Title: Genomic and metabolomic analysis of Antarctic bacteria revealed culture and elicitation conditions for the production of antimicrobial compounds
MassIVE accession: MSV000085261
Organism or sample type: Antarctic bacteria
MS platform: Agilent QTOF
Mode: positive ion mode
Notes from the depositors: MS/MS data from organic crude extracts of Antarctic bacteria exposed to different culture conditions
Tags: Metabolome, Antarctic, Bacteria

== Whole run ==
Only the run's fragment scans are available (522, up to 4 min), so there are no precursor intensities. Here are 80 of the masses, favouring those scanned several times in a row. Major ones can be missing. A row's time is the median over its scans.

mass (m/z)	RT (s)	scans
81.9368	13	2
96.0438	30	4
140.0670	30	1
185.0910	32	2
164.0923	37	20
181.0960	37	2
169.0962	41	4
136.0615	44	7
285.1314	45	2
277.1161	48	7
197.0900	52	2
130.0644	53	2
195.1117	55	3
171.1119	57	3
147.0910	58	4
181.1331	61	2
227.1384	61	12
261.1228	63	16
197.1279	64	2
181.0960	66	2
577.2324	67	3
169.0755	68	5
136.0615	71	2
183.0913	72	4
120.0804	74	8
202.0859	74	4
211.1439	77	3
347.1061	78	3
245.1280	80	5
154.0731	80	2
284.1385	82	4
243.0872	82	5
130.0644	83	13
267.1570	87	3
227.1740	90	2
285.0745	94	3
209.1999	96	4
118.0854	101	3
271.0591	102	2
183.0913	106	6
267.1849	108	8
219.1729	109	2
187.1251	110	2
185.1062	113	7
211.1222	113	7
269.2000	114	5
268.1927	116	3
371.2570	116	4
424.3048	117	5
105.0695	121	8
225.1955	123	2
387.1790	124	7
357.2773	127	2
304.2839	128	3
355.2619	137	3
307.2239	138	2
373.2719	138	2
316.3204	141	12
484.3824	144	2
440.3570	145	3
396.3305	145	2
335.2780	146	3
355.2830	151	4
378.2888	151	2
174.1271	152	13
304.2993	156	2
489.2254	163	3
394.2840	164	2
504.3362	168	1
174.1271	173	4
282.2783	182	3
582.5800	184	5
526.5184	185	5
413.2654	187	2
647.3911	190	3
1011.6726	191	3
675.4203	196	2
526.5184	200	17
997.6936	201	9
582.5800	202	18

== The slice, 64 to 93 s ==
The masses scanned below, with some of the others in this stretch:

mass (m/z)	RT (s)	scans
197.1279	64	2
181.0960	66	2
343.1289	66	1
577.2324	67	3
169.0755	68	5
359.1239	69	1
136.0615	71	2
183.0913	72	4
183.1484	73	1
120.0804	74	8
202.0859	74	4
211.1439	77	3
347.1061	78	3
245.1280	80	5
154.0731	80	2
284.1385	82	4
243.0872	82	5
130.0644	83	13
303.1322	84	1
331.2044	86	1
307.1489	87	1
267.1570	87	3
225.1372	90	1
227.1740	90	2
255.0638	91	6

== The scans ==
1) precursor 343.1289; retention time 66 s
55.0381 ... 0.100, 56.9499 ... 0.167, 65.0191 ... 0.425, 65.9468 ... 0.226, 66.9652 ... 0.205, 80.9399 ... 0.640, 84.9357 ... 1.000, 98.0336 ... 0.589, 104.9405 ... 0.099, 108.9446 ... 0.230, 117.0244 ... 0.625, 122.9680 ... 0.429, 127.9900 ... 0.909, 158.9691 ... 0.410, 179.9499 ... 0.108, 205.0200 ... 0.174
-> Best ion formula, uncertain: C16H20N2NaO5+. Another ion of the same compound would help confirm this. Some main peaks are unassigned, so the spectrum may be mixed.

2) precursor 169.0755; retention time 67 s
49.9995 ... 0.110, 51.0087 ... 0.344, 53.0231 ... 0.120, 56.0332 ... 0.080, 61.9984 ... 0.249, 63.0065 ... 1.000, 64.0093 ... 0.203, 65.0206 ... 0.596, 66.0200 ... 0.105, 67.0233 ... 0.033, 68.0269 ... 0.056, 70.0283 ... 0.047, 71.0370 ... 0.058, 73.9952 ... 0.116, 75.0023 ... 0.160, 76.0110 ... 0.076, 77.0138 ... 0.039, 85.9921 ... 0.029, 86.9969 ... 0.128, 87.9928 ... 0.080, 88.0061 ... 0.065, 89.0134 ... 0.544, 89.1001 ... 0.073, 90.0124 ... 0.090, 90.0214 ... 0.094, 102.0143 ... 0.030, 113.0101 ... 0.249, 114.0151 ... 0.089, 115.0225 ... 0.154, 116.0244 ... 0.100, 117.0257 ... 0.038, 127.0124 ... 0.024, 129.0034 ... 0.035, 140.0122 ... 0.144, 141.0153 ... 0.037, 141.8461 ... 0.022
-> Composition C11H9N2+; not identified further. A better scan would help confirm this. Some main peaks are unassigned, so the spectrum may be mixed.

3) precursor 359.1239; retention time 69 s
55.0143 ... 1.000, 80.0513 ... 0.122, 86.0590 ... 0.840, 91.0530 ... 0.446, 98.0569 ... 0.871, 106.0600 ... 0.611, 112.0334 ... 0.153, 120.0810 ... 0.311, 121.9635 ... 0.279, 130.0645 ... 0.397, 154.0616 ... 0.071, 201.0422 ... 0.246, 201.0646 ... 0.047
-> Best ion formula, uncertain: C22H16N4Na+. Another ion of the same compound would help confirm this.

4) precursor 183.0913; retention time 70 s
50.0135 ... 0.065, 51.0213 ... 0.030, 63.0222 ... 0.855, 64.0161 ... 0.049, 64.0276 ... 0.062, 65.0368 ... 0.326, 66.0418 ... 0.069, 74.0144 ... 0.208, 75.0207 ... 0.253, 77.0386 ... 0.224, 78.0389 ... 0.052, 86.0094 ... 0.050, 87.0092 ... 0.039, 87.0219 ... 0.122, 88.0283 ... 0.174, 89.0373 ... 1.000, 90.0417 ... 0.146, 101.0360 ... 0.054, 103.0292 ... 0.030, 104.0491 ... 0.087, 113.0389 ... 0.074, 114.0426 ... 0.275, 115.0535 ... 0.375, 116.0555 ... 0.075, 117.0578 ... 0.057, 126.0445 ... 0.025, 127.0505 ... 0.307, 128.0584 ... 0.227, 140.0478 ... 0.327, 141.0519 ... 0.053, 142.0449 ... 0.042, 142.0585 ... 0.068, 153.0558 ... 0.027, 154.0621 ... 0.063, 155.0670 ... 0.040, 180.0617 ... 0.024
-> Assigned ions: 140.0478 C10H6N+, 115.0535 C9H7+, 89.0373 C7H5+, 63.0222 C5H3+. [M+H]+ of C12H10N2; best candidate, uncertain: Harman, Cc1nccc2c1[nH]c1ccccc12. Estimated probability 0.53.
Candidates for C12H10N2 [M+H]+, with the chance of each: 0.53 Harman, Cc1nccc2c1[nH]c1ccccc12 | 0.03 Marinoquinoline A, Cc1nc2ccccc2c2cc[nH]c12 | 0.44 other

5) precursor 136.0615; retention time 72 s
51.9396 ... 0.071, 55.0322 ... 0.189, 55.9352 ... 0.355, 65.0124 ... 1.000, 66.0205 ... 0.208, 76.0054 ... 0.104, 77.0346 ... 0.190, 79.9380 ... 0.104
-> Composition C5H6N5+; not identified further. A better scan would help confirm this. Estimated probability 0.98.

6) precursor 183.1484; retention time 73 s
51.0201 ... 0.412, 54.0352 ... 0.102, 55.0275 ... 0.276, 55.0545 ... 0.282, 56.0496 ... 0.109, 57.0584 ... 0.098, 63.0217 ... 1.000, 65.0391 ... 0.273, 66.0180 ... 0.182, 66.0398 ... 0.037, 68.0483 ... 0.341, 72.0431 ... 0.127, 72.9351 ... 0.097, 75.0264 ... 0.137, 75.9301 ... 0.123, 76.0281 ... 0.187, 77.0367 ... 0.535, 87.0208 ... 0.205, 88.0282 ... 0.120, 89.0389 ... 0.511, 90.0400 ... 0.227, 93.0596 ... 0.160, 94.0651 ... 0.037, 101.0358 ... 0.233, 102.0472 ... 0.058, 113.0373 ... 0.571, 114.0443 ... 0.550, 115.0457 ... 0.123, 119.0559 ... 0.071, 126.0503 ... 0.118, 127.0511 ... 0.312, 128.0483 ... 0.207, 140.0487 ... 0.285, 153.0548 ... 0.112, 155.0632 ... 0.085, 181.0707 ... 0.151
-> Best ion formula, uncertain: C10H19N2O+. A better scan would help confirm this. Some main peaks are unassigned, so the spectrum may be mixed.

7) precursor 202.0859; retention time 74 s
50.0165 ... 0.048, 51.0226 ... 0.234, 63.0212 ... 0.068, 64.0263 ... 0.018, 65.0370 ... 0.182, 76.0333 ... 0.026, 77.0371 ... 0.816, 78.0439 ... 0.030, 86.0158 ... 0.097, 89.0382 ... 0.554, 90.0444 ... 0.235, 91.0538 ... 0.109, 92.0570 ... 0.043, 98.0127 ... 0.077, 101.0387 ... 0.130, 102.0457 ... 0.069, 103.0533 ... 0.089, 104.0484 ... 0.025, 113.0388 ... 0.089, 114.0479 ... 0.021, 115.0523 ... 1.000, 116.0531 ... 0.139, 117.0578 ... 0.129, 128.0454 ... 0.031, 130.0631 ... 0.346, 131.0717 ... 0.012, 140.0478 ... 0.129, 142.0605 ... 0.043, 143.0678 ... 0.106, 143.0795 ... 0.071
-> Peaks explained: 130.0631 C9H8N+, 115.0523 C9H7+, 89.0382 C7H5+, 77.0371 C6H5+. Composition C12H12NO2+; not identified further. Estimated probability 0.99.

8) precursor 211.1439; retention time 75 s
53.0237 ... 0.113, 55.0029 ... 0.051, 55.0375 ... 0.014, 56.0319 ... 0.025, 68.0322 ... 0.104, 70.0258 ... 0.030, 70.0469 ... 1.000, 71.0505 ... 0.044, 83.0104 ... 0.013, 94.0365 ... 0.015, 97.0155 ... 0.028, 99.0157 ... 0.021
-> Best ion formula, uncertain: C11H19N2O2+. Some main peaks are unassigned, so the spectrum may be mixed.

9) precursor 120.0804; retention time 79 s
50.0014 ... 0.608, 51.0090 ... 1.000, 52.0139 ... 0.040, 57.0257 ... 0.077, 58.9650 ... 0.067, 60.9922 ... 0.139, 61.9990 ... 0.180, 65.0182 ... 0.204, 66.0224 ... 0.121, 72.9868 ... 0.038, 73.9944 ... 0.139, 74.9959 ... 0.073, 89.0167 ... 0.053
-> Composition C8H10N+; not identified further. A better scan would help confirm this. Estimated probability 0.90.

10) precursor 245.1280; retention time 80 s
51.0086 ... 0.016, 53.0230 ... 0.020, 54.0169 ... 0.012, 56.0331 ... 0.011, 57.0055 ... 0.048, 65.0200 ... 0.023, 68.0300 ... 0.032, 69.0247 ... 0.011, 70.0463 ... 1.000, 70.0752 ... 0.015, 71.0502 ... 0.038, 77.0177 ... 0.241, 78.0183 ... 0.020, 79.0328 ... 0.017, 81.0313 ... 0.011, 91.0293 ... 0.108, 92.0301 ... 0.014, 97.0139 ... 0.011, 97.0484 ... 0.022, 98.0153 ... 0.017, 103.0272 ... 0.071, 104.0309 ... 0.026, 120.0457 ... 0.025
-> Best ion formula, uncertain: C14H17N2O2+. A better scan would help confirm this. Some main peaks are unassigned, so the spectrum may be mixed.

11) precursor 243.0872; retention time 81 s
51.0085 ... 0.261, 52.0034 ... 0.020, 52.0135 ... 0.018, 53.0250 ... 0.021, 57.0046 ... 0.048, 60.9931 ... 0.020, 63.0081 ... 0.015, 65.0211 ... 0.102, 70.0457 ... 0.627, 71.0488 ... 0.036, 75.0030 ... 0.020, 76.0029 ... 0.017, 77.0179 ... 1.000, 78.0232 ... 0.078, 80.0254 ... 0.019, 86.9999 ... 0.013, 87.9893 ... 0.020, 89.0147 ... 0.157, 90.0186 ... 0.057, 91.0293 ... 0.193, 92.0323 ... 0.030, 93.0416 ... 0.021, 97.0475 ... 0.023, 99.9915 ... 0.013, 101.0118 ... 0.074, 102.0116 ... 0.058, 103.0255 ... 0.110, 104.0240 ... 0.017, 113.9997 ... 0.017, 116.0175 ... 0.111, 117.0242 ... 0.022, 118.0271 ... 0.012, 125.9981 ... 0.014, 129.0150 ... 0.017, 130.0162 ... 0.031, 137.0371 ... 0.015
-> Composition C12H11N4O2+; not identified further. A better scan would help confirm this. Some main peaks are unassigned, so the spectrum may be mixed.

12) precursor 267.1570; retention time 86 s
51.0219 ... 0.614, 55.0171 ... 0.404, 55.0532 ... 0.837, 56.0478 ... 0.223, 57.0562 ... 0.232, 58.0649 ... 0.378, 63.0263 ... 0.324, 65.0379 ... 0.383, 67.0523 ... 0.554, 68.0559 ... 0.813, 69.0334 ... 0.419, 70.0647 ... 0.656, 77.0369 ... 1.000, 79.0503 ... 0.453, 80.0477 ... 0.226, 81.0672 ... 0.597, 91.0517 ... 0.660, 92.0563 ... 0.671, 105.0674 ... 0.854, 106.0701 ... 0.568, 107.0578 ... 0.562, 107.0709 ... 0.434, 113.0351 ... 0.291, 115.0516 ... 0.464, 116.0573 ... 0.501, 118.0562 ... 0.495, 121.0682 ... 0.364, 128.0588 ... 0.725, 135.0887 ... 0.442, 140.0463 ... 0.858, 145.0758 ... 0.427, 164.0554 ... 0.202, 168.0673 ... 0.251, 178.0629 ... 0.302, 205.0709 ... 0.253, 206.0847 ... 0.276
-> Fragments with one fitting formula: 70.0647 C4H8N+, 58.0649 C3H8N+, 56.0478 C3H6N+, 55.0532 C4H7+, 55.0171 C3H3O+. Possible markers: 70.0647 (proline immonium).

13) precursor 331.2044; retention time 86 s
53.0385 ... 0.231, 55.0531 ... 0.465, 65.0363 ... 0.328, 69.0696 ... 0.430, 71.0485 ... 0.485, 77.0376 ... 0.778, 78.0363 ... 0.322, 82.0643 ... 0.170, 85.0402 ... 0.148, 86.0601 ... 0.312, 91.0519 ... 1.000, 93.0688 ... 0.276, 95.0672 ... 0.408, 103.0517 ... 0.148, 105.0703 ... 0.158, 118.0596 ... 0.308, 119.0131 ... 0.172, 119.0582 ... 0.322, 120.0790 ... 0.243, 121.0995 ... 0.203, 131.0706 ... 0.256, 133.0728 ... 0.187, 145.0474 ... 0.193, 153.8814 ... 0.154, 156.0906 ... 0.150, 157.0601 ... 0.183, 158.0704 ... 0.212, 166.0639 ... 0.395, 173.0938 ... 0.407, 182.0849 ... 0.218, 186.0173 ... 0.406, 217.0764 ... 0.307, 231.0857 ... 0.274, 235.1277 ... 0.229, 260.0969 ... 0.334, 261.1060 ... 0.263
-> Fragments with one fitting formula: 105.0703 C8H9+, 86.0601 C4H8NO+, 69.0696 C5H9+, 55.0531 C4H7+, 53.0385 C4H5+.

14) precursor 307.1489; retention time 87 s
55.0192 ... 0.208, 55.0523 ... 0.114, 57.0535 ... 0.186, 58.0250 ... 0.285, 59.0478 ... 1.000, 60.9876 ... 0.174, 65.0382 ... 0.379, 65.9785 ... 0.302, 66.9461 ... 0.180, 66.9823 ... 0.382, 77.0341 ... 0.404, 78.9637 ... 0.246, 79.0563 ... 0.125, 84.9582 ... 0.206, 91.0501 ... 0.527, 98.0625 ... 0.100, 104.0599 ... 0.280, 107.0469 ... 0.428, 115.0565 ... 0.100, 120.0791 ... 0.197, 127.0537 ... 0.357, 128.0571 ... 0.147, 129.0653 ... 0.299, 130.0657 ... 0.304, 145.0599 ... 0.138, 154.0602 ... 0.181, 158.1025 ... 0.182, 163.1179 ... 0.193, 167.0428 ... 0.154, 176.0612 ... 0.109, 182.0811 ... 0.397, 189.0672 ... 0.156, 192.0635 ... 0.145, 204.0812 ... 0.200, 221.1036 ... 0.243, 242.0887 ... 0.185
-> Fragments with one fitting formula: 59.0478 C3H7O+, 55.0192 C3H3O+.

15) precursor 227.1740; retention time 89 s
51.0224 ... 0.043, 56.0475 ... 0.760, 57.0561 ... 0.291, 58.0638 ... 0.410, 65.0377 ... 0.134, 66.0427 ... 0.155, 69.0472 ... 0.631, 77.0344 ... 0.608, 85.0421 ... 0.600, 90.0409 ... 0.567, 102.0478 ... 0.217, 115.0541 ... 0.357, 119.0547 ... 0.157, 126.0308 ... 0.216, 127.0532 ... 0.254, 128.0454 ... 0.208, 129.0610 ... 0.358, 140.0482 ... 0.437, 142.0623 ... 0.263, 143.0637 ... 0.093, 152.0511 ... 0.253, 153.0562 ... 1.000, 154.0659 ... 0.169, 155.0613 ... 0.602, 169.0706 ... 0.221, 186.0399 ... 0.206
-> Best ion formula, uncertain: C12H23N2O2+. A better scan would help confirm this. Some main peaks are unassigned, so the spectrum may be mixed.

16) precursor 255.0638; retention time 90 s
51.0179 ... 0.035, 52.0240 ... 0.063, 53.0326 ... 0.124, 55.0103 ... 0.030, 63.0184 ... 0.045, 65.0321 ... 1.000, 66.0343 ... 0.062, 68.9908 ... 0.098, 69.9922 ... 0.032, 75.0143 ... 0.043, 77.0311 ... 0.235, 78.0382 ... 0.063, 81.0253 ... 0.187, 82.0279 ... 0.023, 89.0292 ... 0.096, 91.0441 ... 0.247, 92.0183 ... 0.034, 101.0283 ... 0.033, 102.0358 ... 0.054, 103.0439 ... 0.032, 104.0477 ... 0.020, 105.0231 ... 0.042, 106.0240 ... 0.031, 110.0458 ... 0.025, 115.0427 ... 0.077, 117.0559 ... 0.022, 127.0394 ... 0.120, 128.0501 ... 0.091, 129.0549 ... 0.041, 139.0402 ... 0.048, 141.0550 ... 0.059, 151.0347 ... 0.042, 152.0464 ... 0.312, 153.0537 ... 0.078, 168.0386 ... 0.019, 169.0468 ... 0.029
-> Best ion formula, uncertain: C15H11O4+. A better scan would help confirm this. Some main peaks are unassigned, so the spectrum may be mixed.

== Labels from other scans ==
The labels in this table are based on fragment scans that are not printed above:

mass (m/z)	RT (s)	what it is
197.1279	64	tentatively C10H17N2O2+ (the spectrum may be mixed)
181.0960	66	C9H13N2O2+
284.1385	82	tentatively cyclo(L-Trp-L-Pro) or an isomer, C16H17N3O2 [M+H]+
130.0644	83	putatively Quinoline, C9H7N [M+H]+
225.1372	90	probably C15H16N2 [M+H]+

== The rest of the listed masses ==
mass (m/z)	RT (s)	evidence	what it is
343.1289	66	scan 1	tentatively C16H20N2NaO5+ (the spectrum may be mixed)
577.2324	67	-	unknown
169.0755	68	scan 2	probably C11H9N2+ (the spectrum may be mixed)
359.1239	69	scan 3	tentatively C22H16N4Na+
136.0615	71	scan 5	probably C5H6N5+
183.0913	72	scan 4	tentatively Harman, C12H10N2 [M+H]+
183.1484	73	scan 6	tentatively C10H19N2O+ (the spectrum may be mixed)
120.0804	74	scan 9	probably C8H10N+
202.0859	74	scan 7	C12H12NO2+
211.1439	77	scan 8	tentatively C11H19N2O2+ (the spectrum may be mixed)
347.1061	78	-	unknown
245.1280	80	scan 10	tentatively C14H17N2O2+ (the spectrum may be mixed)
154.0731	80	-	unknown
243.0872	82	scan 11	probably C12H11N4O2+ (the spectrum may be mixed)
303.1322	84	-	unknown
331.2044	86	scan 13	unknown
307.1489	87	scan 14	unknown
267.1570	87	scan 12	unknown
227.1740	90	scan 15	tentatively C12H23N2O2+ (the spectrum may be mixed)
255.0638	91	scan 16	tentatively C15H11O4+ (the spectrum may be mixed)